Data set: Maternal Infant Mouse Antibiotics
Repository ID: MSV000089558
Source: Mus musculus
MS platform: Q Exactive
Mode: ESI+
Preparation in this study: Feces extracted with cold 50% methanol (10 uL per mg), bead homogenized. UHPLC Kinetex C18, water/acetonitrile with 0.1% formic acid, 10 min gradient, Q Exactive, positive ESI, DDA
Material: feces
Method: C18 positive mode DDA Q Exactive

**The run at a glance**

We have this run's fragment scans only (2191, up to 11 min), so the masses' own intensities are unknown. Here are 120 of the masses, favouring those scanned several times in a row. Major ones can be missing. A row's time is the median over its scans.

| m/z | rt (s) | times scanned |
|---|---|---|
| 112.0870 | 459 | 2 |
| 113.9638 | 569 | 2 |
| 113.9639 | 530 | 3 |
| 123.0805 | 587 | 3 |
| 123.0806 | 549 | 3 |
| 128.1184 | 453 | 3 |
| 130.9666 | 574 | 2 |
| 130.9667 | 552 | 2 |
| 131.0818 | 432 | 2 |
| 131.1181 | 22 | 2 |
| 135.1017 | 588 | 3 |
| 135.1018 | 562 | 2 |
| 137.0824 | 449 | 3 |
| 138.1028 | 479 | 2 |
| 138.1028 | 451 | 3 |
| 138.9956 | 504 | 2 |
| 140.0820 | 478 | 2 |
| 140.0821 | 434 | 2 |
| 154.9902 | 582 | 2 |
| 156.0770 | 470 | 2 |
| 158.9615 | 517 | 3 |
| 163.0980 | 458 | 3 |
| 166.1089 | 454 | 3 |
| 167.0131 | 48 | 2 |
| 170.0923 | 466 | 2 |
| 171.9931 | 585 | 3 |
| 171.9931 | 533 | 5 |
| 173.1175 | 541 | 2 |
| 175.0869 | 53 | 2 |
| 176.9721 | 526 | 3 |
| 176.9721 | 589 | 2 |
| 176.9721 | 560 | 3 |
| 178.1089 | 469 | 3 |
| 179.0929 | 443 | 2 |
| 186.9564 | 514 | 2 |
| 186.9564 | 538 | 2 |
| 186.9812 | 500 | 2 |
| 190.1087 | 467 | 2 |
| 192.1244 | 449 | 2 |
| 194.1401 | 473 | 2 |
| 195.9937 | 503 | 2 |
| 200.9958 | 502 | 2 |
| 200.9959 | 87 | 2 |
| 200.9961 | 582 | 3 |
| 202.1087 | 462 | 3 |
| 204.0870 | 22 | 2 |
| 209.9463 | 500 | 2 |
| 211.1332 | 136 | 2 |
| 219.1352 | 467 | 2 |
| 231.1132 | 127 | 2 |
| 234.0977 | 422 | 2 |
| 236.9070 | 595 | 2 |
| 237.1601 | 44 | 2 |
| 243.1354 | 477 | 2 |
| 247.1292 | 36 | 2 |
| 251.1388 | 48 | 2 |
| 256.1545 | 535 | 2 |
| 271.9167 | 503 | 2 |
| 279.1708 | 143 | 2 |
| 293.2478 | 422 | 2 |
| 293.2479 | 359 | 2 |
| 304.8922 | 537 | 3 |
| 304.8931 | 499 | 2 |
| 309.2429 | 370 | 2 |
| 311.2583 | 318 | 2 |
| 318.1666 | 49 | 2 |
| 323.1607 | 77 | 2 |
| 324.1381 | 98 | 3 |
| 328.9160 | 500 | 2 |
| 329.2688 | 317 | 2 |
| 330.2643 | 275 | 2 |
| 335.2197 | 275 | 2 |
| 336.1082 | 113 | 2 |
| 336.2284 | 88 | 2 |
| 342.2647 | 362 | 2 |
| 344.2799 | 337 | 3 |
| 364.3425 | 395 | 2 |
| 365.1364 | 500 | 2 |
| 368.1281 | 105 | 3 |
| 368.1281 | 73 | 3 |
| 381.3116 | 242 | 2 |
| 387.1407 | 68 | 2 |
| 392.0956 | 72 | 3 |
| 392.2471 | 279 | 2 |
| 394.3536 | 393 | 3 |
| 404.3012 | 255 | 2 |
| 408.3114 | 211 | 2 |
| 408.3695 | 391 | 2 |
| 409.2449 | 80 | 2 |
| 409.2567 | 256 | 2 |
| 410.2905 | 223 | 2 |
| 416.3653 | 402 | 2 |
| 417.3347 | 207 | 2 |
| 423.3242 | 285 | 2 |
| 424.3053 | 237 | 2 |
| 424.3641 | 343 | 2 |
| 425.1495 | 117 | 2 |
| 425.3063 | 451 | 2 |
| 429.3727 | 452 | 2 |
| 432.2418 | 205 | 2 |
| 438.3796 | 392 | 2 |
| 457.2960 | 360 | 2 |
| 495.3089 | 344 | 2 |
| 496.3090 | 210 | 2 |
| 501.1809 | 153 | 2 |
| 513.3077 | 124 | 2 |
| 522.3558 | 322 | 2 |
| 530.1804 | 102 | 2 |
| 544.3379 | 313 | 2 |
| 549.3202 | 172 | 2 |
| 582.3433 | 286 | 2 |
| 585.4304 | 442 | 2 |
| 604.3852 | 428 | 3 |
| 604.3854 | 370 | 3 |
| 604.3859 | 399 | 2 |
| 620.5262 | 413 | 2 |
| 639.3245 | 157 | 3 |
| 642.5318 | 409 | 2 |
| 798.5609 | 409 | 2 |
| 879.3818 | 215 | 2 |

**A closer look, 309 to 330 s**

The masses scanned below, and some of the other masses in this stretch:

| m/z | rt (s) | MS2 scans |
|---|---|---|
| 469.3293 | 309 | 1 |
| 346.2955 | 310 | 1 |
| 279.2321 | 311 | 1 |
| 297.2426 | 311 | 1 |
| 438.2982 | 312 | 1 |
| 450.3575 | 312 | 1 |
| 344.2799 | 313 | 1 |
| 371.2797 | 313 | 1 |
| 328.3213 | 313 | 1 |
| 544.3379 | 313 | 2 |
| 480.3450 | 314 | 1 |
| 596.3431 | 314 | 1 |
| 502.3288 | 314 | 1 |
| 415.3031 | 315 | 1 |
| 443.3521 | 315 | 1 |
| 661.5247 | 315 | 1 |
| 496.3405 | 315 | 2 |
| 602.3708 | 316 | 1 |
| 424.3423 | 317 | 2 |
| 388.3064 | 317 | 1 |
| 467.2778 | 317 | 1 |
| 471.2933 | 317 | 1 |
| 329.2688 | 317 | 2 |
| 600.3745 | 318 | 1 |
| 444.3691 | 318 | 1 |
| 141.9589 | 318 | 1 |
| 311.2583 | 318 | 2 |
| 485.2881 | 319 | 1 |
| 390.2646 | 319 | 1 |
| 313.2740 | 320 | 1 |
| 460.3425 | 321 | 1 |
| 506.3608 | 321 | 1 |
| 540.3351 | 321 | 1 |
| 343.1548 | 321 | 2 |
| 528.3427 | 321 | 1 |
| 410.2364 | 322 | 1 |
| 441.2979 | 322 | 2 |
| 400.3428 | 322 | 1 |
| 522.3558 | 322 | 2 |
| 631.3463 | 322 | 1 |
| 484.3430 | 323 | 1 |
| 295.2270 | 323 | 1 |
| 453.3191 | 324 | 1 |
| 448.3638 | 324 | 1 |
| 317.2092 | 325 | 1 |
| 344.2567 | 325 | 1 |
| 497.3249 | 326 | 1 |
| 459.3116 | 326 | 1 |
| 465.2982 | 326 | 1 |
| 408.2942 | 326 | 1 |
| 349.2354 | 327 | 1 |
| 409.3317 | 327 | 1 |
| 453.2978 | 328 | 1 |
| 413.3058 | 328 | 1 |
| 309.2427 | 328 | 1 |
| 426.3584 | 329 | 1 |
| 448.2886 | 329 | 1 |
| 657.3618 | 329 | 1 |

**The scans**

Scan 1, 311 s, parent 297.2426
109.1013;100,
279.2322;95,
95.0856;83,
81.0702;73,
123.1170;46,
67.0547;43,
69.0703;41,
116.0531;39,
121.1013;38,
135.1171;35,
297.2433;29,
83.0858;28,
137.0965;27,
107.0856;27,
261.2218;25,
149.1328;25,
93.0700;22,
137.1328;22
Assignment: Tentatively the lipid FA 18:1;O2 (C18H34O4, [M+H-H2O]+).
Peaks:
  m/z 297.2433 C18H33O3+ precursor
  m/z 279.2322 C18H31O2+ loss of H2O
  m/z 261.2218 C18H29O+ loss of 2 H2O
  m/z 149.1328 C11H17+
  m/z 137.1328 C10H17+
  m/z 137.0965 C9H13O+
  m/z 135.1171 C10H15+
  m/z 123.1170 C9H15+
  m/z 121.1013 C9H13+
  m/z 109.1013 C8H13+
  m/z 107.0856 C8H11+
  m/z 95.0856 C7H11+
  m/z 93.0700 C7H9+
  m/z 83.0858 C6H11+
  m/z 81.0702 C6H9+
  m/z 69.0703 C5H9+
  m/z 67.0547 C5H7+

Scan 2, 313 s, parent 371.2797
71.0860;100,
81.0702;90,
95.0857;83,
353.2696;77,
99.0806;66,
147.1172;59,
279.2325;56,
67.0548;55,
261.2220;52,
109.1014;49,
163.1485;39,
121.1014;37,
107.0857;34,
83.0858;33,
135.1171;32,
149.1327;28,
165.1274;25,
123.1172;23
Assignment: C21H39O5+; most likely C21H38O5 as [M+H]+. No structure assigned.
Peaks:
  m/z 353.2696 C21H37O4+ loss of H2O
  m/z 279.2325 C18H31O2+ loss of C3H8O3
  m/z 261.2220 C18H29O+
  m/z 165.1274 C11H17O+
  m/z 163.1485 C12H19+
  m/z 149.1327 C11H17+
  m/z 147.1172 C11H15+
  m/z 135.1171 C10H15+
  m/z 123.1172 C9H15+
  m/z 121.1014 C9H13+
  m/z 109.1014 C8H13+
  m/z 107.0857 C8H11+
  m/z 99.0806 C6H11O+
  m/z 95.0857 C7H11+
  m/z 83.0858 C6H11+
  m/z 81.0702 C6H9+
  m/z 71.0860 C5H11+
  m/z 67.0548 C5H7+

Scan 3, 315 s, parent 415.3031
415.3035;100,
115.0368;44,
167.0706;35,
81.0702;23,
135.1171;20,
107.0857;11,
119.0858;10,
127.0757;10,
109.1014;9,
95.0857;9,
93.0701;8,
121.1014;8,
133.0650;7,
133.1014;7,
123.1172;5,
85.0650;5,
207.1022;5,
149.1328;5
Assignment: C21H44NaO6+; most likely C21H44O6 as [M+Na]+. No structure assigned. This scan alone may not settle the call.
Peaks:
  m/z 415.3035 C21H44NaO6+ precursor
  m/z 149.1328 C11H17+
  m/z 135.1171 C10H15+
  m/z 133.1014 C10H13+
  m/z 133.0650 C9H9O+
  m/z 127.0757 C7H11O2+
  m/z 123.1172 C9H15+
  m/z 121.1014 C9H13+
  m/z 119.0858 C9H11+
  m/z 115.0368 C3H8NaO3+
  m/z 109.1014 C8H13+
  m/z 107.0857 C8H11+
  m/z 95.0857 C7H11+
  m/z 93.0701 C7H9+
  m/z 85.0650 C5H9O+
  m/z 81.0702 C6H9+

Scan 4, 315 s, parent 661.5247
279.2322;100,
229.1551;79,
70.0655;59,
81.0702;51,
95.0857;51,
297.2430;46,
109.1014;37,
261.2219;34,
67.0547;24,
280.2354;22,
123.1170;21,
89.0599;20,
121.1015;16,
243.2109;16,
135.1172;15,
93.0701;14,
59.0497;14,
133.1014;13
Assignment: By mass alone: 135.1172 C10H15+, 133.1014 C10H13+, 123.1170 C9H15+, 121.1015 C9H13+, 109.1014 C8H13+, 95.0857 C7H11+, 93.0701 C7H9+, 89.0599 C4H9O2+, 81.0702 C6H9+, 70.0655 C4H8N+, 67.0547 C5H7+, 59.0497 C3H7O+. Possible markers: 89.0599 (polyethylene glycol unit), 70.0655 (proline immonium). Formula: undetermined. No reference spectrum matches.

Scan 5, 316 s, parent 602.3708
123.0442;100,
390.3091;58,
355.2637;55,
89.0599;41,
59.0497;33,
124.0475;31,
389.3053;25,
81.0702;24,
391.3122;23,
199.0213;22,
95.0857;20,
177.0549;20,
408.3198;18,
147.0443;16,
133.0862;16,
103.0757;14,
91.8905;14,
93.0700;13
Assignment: By mass alone: 133.0862 C6H13O3+, 123.0442 C7H7O2+, 103.0757 C5H11O2+, 95.0857 C7H11+, 93.0700 C7H9+, 89.0599 C4H9O2+, 81.0702 C6H9+, 59.0497 C3H7O+. Possible markers: 133.0862 (polyethylene glycol unit), 89.0599 (polyethylene glycol unit). Formula: undetermined. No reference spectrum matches.

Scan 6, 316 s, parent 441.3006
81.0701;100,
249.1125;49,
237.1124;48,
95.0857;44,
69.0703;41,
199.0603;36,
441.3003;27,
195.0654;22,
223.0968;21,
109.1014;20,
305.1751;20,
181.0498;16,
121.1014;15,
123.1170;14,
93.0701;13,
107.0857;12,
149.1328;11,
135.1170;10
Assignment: C28H41O4+; most likely C28H40O4 as [M+H]+. No structure assigned.
Peaks:
  m/z 441.3003 C28H41O4+ precursor
  m/z 305.1751 C18H25O4+
  m/z 249.1125 C14H17O4+
  m/z 237.1124 C13H17O4+
  m/z 223.0968 C12H15O4+
  m/z 195.0654 C10H11O4+
  m/z 181.0498 C9H9O4+
  m/z 149.1328 C11H17+
  m/z 135.1170 C10H15+
  m/z 123.1170 C9H15+
  m/z 121.1014 C9H13+
  m/z 109.1014 C8H13+
  m/z 107.0857 C8H11+
  m/z 95.0857 C7H11+
  m/z 93.0701 C7H9+
  m/z 81.0701 C6H9+
  m/z 69.0703 C5H9+
Candidates for C28H40O4 [M+H]+, with the chance of each:
  0.05 CC(C)=CCCC(C)=CCC1(CC=C(C)C)C(=O)C(CC=C(C)C)=C(O)C(C(=O)O)=C1C
  0.04 CC(=O)C1=C(O)C2(CC=C(C)C)CC(CC=C(C)C)C(C)(C)C(CC=C(C)C)(C1=O)C2=O
  0.04 CC(C)=CCC(=O)C1=C(O)C2(C)CC(CC=C(C)C)C(C)(C)C(CC=C(C)C)(C1=O)C2=O
  0.03 CC(=O)c1c(O)cc(OCC=C(C)CCC=C(C)C)c(CC=C(C)CCC=C(C)C)c1O
  0.84 not listed

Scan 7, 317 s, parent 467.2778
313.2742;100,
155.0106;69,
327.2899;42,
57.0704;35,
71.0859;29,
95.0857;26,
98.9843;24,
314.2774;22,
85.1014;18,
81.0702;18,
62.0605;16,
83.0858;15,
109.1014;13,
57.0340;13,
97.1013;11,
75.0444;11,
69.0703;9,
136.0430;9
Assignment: Best ion formula, uncertain: C22H44O8P+.
Peaks:
  m/z 327.2899 C20H39O3+
  m/z 313.2742 C19H37O3+
  m/z 155.0106 C3H8O5P+
  m/z 109.1014 C8H13+
  m/z 98.9843 H4O4P+
  m/z 97.1013 C7H13+
  m/z 95.0857 C7H11+
  m/z 85.1014 C6H13+
  m/z 83.0858 C6H11+
  m/z 81.0702 C6H9+
  m/z 75.0444 C3H7O2+
  m/z 71.0859 C5H11+
  m/z 69.0703 C5H9+
  m/z 57.0704 C4H9+
  m/z 57.0340 C3H5O+

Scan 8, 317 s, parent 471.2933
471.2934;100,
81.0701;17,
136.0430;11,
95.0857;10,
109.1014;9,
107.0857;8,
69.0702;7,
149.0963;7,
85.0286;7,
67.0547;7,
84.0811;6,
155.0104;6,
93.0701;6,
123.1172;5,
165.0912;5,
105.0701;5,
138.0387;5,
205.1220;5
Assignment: By mass alone: 149.0963 C10H13O+, 123.1172 C9H15+, 109.1014 C8H13+, 107.0857 C8H11+, 105.0701 C8H9+, 95.0857 C7H11+, 93.0701 C7H9+, 85.0286 C4H5O2+, 84.0811 C5H10N+, 81.0701 C6H9+, 69.0702 C5H9+, 67.0547 C5H7+. Possible markers: 84.0811 (lysine or pipecolate immonium). Formula: undetermined. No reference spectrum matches.

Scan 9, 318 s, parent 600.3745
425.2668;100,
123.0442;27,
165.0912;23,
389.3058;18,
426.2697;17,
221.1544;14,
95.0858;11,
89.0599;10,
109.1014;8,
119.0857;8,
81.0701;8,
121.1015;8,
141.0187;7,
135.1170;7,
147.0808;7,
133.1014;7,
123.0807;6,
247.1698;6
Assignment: Composition C31H54NO10+; not identified further. This scan alone may not settle the call.

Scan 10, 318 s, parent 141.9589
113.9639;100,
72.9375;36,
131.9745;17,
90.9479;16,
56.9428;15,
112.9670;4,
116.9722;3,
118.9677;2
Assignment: Likely inorganic or metal-containing ion.

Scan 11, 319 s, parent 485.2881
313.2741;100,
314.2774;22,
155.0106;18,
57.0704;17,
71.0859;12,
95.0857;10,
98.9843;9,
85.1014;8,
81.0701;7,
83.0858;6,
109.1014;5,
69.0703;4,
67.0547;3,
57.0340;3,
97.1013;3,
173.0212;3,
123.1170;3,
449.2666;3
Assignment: Level 3: C22H45O9P | [M+H]+ | LPG 16:0 or isomer.
Peaks:
  m/z 449.2666 C22H42O7P+ loss of 2 H2O
  m/z 313.2741 C19H37O3+
  m/z 173.0212 C3H10O6P+
  m/z 155.0106 C3H8O5P+
  m/z 109.1014 C8H13+

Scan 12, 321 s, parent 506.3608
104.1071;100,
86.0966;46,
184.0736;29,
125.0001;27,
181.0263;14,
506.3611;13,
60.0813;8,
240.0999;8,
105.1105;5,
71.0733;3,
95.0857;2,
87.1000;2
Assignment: [M+H]+ of LPC O-18:2, C26H52NO6P.
Peaks:
  m/z 506.3611 C26H53NO6P+ precursor
  m/z 240.0999 C8H19NO5P+
  m/z 184.0736 C5H15NO4P+
  m/z 181.0263 C5H10O5P+
  m/z 125.0001 C2H6O4P+
  m/z 104.1071 C5H14NO+
  m/z 86.0966 C5H12N+
  m/z 60.0813 C3H10N+

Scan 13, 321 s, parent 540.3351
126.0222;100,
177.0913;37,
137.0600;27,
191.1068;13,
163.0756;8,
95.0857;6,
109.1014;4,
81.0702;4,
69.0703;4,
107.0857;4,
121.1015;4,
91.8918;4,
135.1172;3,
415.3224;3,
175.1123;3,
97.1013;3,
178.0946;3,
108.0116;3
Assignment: Best ion formula, uncertain: C29H50NO6S+. This scan alone may not settle the call.
Peaks:
  m/z 191.1068 C12H15O2+
  m/z 177.0913 C11H13O2+
  m/z 163.0756 C10H11O2+
  m/z 137.0600 C8H9O2+
  m/z 126.0222 C2H8NO3S+
  m/z 109.1014 C8H13+
  m/z 95.0857 C7H11+
  m/z 81.0702 C6H9+
  m/z 69.0703 C5H9+
Candidates for C29H49NO6S [M+H]+, with the chance of each:
  0.10 Cc1cc(O)cc2c1OC(C)(CCCC(C)CCCC(C)CCCC(C)C(=O)NCCS(=O)(=O)O)CC2 (in silico)
  0.90 not listed

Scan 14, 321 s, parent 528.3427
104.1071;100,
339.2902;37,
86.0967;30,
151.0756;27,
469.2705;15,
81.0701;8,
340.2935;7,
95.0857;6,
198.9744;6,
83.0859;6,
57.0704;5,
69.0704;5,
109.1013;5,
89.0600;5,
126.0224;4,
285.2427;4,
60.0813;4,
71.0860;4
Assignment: Comes out with scan 12, and the two masses fit one molecule, C26H52NO6P, as [M+H]+ there and [M+Na]+ here. Probably LPC O-18:2, C26H52NO6P, as [M+Na]+.
Peaks:
  m/z 469.2705 C23H43NaO6P+ loss of C3H9N
  m/z 339.2902 C21H39O3+
  m/z 285.2427 C17H33O3+
  m/z 151.0756 C9H11O2+
  m/z 109.1013 C8H13+
  m/z 104.1071 C5H14NO+
  m/z 95.0857 C7H11+
  m/z 86.0967 C5H12N+
  m/z 83.0859 C6H11+
  m/z 81.0701 C6H9+
  m/z 69.0704 C5H9+
  m/z 57.0704 C4H9+

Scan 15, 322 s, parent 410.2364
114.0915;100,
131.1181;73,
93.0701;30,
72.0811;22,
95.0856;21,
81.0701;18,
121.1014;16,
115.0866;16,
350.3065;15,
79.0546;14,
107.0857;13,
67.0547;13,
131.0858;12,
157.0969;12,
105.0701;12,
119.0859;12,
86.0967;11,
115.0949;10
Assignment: By mass alone: 157.0969 C7H13N2O2+, 131.1181 C6H15N2O+, 131.0858 C10H11+, 121.1014 C9H13+, 119.0859 C9H11+, 115.0866 C5H11N2O+, 114.0915 C6H12NO+, 107.0857 C8H11+, 105.0701 C8H9+, 95.0856 C7H11+, 93.0701 C7H9+, 86.0967 C5H12N+, 81.0701 C6H9+, 79.0546 C6H7+, 72.0811 C4H10N+, 67.0547 C5H7+. Formula: undetermined. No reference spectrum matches.

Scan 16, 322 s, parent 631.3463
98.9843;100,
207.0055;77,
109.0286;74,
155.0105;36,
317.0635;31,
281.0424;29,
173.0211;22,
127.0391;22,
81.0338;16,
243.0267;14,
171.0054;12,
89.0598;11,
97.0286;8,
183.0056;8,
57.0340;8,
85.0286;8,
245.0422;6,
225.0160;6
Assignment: Candidate ion formulas, none certain: C28H56O13P+, score 0.71; C33H52NaO10+, score 0.26. If right, neutral C28H55O13P, [M+H]+. Under C28H56O13P+: assigned product ions: 317.0635 C9H18O10P+, 281.0424 C9H14O8P+, 245.0422 C6H14O8P+, 243.0267 C6H12O8P+, 225.0160 C6H10O7P+, 207.0055 C6H8O6P+, 183.0056 C4H8O6P+, 173.0211 C3H10O6P+, 171.0054 C3H8O6P+, 155.0105 C3H8O5P+, 127.0391 C6H7O3+, 109.0286 C6H5O2+, 98.9843 H4O4P+, 97.0286 C5H5O2+, 89.0598 C4H9O2+, 85.0286 C4H5O2+, 81.0338 C5H5O+, 57.0340 C3H5O+. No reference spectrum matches.

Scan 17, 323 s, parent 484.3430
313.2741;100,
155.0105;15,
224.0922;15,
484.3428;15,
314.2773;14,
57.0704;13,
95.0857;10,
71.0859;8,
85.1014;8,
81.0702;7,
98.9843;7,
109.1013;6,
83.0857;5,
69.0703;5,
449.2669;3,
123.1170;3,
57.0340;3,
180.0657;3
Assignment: Candidate ion formulas, none certain: C30H46NO4+, score 0.64. Under C30H46NO4+: peaks explained: 313.2741 C19H37O3+, 224.0922 C11H14NO4+, 109.1013 C8H13+, 95.0857 C7H11+, 85.1014 C6H13+, 83.0857 C6H11+, 81.0702 C6H9+, 71.0859 C5H11+, 69.0703 C5H9+, 57.0704 C4H9+. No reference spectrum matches.

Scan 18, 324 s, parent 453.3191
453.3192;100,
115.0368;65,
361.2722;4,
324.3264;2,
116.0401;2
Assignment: C24H46NaO6+; most likely C24H46O6 as [M+Na]+. No structure assigned.
Peaks:
  m/z 453.3192 C24H46NaO6+ precursor
  m/z 361.2722 C21H38NaO3+ loss of C3H8O3
  m/z 115.0368 C3H8NaO3+

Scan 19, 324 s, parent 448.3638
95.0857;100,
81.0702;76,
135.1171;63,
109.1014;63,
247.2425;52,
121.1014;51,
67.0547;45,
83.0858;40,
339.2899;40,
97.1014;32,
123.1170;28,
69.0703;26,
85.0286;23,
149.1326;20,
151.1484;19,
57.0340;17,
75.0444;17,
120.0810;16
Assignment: Comes out with scan 18, and together they fit one molecule, C24H46O6, as [M+Na]+ there and [M+NH4]+ here. Tentatively Diglyceryl monooleate, CCCCCCCCC=CCCCCCCCC(=O)OCC(O)COCC(O)CO or a related isomer (C24H46O6, [M+NH4]+). Likely class: Glycerolipids.
Peaks:
  m/z 339.2899 C21H39O3+
  m/z 151.1484 C11H19+
  m/z 149.1326 C11H17+
  m/z 135.1171 C10H15+
  m/z 123.1170 C9H15+
  m/z 121.1014 C9H13+
  m/z 109.1014 C8H13+
  m/z 97.1014 C7H13+
  m/z 95.0857 C7H11+
  m/z 85.0286 C4H5O2+
  m/z 83.0858 C6H11+
  m/z 81.0702 C6H9+
  m/z 75.0444 C3H7O2+
  m/z 69.0703 C5H9+
  m/z 67.0547 C5H7+
  m/z 57.0340 C3H5O+
Candidates for C24H46O6 [M+NH4]+, with the chance of each:
  0.28 Diglyceryl monooleate, CCCCCCCCC=CCCCCCCCC(=O)OCC(O)COCC(O)CO
  0.09 [2-(2,3-dihydroxypropoxy)-3-hydroxypropyl] octadec-9-enoate, CCCCCCCCC=CCCCCCCCC(=O)OCC(CO)OCC(O)CO
  0.06 CCCCCCCCC=CCCCCCCCC(=O)OC(CO)COCC(O)CO
  0.57 not listed

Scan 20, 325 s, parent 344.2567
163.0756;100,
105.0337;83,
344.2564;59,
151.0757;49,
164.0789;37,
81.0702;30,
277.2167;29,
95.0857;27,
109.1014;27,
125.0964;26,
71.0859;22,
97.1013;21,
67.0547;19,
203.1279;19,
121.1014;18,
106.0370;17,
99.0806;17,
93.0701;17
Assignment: Probably NAE 18:3, C20H35NO2, as [M+Na]+. This ion alone may not settle the call.
Peaks:
  m/z 344.2564 C20H35NNaO2+ precursor
  m/z 277.2167 C18H29O2+ loss of C2H6NNa
  m/z 163.0756 C10H11O2+
  m/z 151.0757 C9H11O2+
  m/z 125.0964 C8H13O+
  m/z 121.1014 C9H13+
  m/z 109.1014 C8H13+
  m/z 105.0337 C7H5O+
  m/z 99.0806 C6H11O+
  m/z 97.1013 C7H13+
  m/z 95.0857 C7H11+
  m/z 93.0701 C7H9+
  m/z 81.0702 C6H9+
  m/z 71.0859 C5H11+
  m/z 67.0547 C5H7+

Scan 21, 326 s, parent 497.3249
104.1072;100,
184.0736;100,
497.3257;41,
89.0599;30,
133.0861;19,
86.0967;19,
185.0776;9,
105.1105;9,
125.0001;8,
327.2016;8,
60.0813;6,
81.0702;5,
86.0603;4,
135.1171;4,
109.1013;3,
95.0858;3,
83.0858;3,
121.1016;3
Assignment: By mass alone: 133.0861 C6H13O3+, 104.1072 C5H14NO+, 89.0599 C4H9O2+, 86.0967 C5H12N+, 60.0813 C3H10N+. Possible markers: 133.0861 (polyethylene glycol unit), 104.1072 (choline), 89.0599 (polyethylene glycol unit). Formula: undetermined. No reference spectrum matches.

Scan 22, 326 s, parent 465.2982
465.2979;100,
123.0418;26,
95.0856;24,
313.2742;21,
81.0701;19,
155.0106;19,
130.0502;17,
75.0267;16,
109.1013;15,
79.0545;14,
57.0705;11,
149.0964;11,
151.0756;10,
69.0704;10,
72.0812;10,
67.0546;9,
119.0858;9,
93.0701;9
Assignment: C28H42NaO4+; most likely C28H42O4 as [M+Na]+. No structure assigned. This scan alone may not settle the call.
Peaks:
  m/z 465.2979 C28H42NaO4+ precursor
  m/z 313.2742 C19H37O3+
  m/z 151.0756 C9H11O2+
  m/z 149.0964 C10H13O+
  m/z 123.0418 C5H8NaO2+
  m/z 119.0858 C9H11+
  m/z 109.1013 C8H13+
  m/z 95.0856 C7H11+
  m/z 93.0701 C7H9+
  m/z 81.0701 C6H9+
  m/z 79.0545 C6H7+
  m/z 69.0704 C5H9+
  m/z 67.0546 C5H7+
  m/z 57.0705 C4H9+

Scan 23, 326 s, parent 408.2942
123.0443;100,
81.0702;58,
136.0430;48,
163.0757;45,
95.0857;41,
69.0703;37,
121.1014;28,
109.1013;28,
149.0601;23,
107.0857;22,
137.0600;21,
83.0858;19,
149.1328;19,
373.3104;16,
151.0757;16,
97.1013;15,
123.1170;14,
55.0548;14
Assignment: C24H42NO2S+; most likely C24H41NO2S as [M+H]+. No structure assigned. This scan alone may not settle the call.
Peaks:
  m/z 163.0757 C10H11O2+
  m/z 151.0757 C9H11O2+
  m/z 149.1328 C11H17+
  m/z 149.0601 C9H9O2+
  m/z 137.0600 C8H9O2+
  m/z 136.0430 C4H10NO2S+
  m/z 123.1170 C9H15+
  m/z 123.0443 C7H7O2+
  m/z 121.1014 C9H13+
  m/z 109.1013 C8H13+
  m/z 107.0857 C8H11+
  m/z 97.1013 C7H13+
  m/z 95.0857 C7H11+
  m/z 83.0858 C6H11+
  m/z 81.0702 C6H9+
  m/z 69.0703 C5H9+
  m/z 55.0548 C4H7+
Candidates for C24H41NO2S [M+H]+, with the chance of each:
  0.34 COC(=O)C(N)CSCC=C(C)CCC=C(C)CCC=C(C)CCC=C(C)C
  0.04 COC(=O)C(CS)NCC=C(C)CCC=C(C)CCC=C(C)CCC=C(C)C
  0.03 COC(=O)C(N)CSC(C=C(C)CCC=C(C)C)CC=C(C)CCC=C(C)C
  0.59 not listed

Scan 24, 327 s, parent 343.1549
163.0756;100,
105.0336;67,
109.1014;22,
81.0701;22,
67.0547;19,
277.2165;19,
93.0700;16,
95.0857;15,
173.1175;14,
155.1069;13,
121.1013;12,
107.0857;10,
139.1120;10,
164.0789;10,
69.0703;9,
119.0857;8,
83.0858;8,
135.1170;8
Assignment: Tentatively Di(propylene glycol) dibenzoate, CC(COCC(C)OC(=O)c1ccccc1)OC(=O)c1ccccc1 (C20H22O5, [M+H]+). Likely class: Benzene and substituted derivatives.
Peaks:
  m/z 173.1175 C9H17O3+
  m/z 163.0756 C10H11O2+
  m/z 155.1069 C9H15O2+
  m/z 139.1120 C9H15O+
  m/z 135.1170 C10H15+
  m/z 121.1013 C9H13+
  m/z 119.0857 C9H11+
  m/z 109.1014 C8H13+
  m/z 107.0857 C8H11+
  m/z 105.0336 C7H5O+
  m/z 95.0857 C7H11+
  m/z 93.0700 C7H9+
  m/z 83.0858 C6H11+
  m/z 81.0701 C6H9+
  m/z 69.0703 C5H9+
  m/z 67.0547 C5H7+
Candidates for C20H22O5 [M+H]+, with the chance of each:
  0.55 Di(propylene glycol) dibenzoate, CC(COCC(C)OC(=O)c1ccccc1)OC(=O)c1ccccc1
  0.13 1-(1-benzoyloxypropoxy)propyl benzoate, CCC(OC(=O)c1ccccc1)OC(CC)OC(=O)c1ccccc1
  0.09 2-(2-benzoyloxypropoxy)propyl benzoate, CC(COC(=O)c1ccccc1)OCC(C)OC(=O)c1ccccc1
  0.05 3-(3-benzoyloxypropoxy)propyl benzoate, O=C(OCCCOCCCOC(=O)c1ccccc1)c1ccccc1
  0.03 2-(1-benzoyloxypropan-2-yloxy)propyl benzoate, CC(COC(=O)c1ccccc1)OC(C)COC(=O)c1ccccc1
  0.15 not listed

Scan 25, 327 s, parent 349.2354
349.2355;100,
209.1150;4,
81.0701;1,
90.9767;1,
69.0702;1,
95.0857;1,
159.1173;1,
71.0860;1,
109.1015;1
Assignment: Best ion formula, uncertain: C19H34NaO4+.
Peaks:
  m/z 349.2355 C19H34NaO4+ precursor
  m/z 209.1150 C10H18NaO3+
  m/z 159.1173 C12H15+
  m/z 109.1015 C8H13+
  m/z 95.0857 C7H11+
  m/z 81.0701 C6H9+
  m/z 71.0860 C5H11+
  m/z 69.0702 C5H9+

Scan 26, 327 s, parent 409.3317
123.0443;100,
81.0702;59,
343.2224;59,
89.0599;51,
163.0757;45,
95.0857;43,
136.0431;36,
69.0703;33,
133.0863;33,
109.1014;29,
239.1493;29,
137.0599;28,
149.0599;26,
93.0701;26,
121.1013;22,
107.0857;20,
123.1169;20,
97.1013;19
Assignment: Best ion formula, uncertain: C25H45O4+. This ion alone may not settle the call.
Peaks:
  m/z 163.0757 C10H11O2+
  m/z 149.0599 C9H9O2+
  m/z 137.0599 C8H9O2+
  m/z 123.1169 C9H15+
  m/z 123.0443 C7H7O2+
  m/z 121.1013 C9H13+
  m/z 109.1014 C8H13+
  m/z 107.0857 C8H11+
  m/z 97.1013 C7H13+
  m/z 95.0857 C7H11+
  m/z 93.0701 C7H9+
  m/z 81.0702 C6H9+
  m/z 69.0703 C5H9+

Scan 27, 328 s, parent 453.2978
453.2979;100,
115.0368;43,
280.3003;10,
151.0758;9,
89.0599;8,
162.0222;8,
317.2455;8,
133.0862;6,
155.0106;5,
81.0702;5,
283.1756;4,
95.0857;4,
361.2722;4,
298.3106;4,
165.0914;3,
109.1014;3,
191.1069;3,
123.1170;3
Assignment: C27H42NaO4+; most likely C27H42O4 as [M+Na]+. No structure assigned. Likely class: Prenol lipids. This ion alone may not settle the call.
Peaks:
  m/z 453.2979 C27H42NaO4+ precursor
  m/z 361.2722 C21H38NaO3+ loss of C6H4O
  m/z 317.2455 C19H34NaO2+
  m/z 191.1069 C12H15O2+
  m/z 165.0914 C10H13O2+
  m/z 151.0758 C9H11O2+
  m/z 123.1170 C9H15+
  m/z 115.0368 C3H8NaO3+
  m/z 109.1014 C8H13+
  m/z 95.0857 C7H11+
  m/z 81.0702 C6H9+

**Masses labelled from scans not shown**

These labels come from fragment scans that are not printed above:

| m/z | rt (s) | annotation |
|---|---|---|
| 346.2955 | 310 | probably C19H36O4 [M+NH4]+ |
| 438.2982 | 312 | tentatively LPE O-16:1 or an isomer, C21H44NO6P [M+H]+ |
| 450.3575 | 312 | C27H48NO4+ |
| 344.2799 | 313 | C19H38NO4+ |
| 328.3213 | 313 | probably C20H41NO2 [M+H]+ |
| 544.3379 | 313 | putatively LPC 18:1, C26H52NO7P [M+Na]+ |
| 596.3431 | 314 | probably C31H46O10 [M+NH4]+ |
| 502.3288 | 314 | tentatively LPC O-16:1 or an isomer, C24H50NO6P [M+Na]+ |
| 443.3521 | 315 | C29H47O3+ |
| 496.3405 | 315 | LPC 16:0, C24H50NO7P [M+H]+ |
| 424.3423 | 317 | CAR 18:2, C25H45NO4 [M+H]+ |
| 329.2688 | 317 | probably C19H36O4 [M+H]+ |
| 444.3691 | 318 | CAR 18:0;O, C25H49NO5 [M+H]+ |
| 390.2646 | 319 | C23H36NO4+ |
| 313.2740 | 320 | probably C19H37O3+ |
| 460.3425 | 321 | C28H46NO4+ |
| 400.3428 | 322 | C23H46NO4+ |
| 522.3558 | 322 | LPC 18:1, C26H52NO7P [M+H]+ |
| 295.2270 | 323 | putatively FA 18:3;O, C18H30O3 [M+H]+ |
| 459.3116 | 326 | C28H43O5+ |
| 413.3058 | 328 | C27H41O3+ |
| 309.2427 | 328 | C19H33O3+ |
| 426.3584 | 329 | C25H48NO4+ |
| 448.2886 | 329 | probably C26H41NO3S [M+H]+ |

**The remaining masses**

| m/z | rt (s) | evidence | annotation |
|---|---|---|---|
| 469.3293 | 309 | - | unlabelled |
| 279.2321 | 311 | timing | probably [M+H-2H2O]+ of the molecule that gives 297.2426 (tentatively FA 18:1;O2) |
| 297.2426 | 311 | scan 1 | tentatively FA 18:1;O2, C18H34O4 [M+H-H2O]+ |
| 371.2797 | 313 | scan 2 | probably C21H38O5 [M+H]+ |
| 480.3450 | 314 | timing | probably [M+H]+ of the molecule that gives 502.3288 (tentatively LPC O-16:1 or an isomer) |
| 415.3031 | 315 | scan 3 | probably C21H44O6 [M+Na]+ |
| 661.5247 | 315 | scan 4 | unlabelled |
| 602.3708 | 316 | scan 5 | unlabelled |
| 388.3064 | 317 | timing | probably [M+NH4]+ of the molecule that gives 371.2797 (C21H38O5) |
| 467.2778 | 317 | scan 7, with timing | probably [M+H-H2O]+ of the molecule that gives 485.2881 (tentatively LPG 16:0 or an isomer) |
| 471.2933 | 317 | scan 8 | unlabelled |
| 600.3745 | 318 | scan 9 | probably C31H54NO10+ |
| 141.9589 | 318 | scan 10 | probably an inorganic or metal-containing ion |
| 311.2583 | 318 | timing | probably [M+H-H2O]+ of the molecule that gives 329.2688 (C19H36O4) |
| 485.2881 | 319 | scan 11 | tentatively LPG 16:0 or an isomer, C22H45O9P [M+H]+ |
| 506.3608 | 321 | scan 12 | LPC O-18:2, C26H52NO6P [M+H]+ |
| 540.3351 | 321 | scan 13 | tentatively C29H50NO6S+ |
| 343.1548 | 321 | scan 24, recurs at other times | tentatively Di(propylene glycol) dibenzoate, C20H22O5 [M+H]+, usually a lab contaminant (perhaps background, or a peak's tail) |
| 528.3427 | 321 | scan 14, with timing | probably [M+Na]+ of the molecule that gives 506.3608 (LPC O-18:2) |
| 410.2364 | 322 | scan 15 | unlabelled |
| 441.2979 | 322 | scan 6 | probably C28H40O4 [M+H]+ |
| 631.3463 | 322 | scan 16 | unlabelled |
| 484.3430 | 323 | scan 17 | unlabelled |
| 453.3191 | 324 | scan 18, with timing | probably [M+Na]+ of the molecule that gives 448.3638 (tentatively Diglyceryl monooleate or an isomer) |
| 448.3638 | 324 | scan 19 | tentatively Diglyceryl monooleate or an isomer, C24H46O6 [M+NH4]+ |
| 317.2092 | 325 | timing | probably [M+Na]+ of the molecule that gives 295.2270 (putatively FA 18:3;O) |
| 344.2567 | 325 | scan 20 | likely NAE 18:3, C20H35NO2 [M+Na]+ |
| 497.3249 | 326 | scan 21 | unlabelled |
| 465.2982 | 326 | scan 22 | probably C28H42O4 [M+Na]+ |
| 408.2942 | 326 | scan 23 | probably C24H41NO2S [M+H]+ |
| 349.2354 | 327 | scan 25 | tentatively C19H34NaO4+ |
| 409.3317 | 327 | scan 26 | tentatively C25H45O4+ |
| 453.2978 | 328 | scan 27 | probably C27H42O4 [M+Na]+ |
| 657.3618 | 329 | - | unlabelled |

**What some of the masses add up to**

- At 311 s, 2 masses probably come from one molecule, tentatively FA 18:1;O2 (C18H34O4): 297.2426 [M+H-H2O]+ and 279.2321 [M+H-2H2O]+.
- At 313 s, 2 masses probably come from one molecule, C21H38O5: 371.2797 [M+H]+ and 388.3064 [M+NH4]+.
- At 314 s, 2 masses probably come from one molecule, tentatively LPC O-16:1 or an isomer (C24H50NO6P): 502.3288 [M+Na]+ and 480.3450 [M+H]+.
- At 317 s, 2 masses probably come from one molecule, C19H36O4: 329.2688 [M+H]+ and 311.2583 [M+H-H2O]+.
- At 319 s, 2 masses probably come from one molecule, tentatively LPG 16:0 or an isomer (C22H45O9P): 485.2881 [M+H]+ and 467.2778 [M+H-H2O]+.
- At 321 s, 2 masses probably come from one molecule, LPC O-18:2 (C26H52NO6P): 506.3608 [M+H]+ and 528.3427 [M+Na]+.
- At 323 s, 2 masses probably come from one molecule, putatively FA 18:3;O (C18H30O3): 295.2270 [M+H]+ and 317.2092 [M+Na]+.
- At 324 s, 2 masses probably come from one molecule, tentatively Diglyceryl monooleate or an isomer (C24H46O6): 448.3638 [M+NH4]+ and 453.3191 [M+Na]+.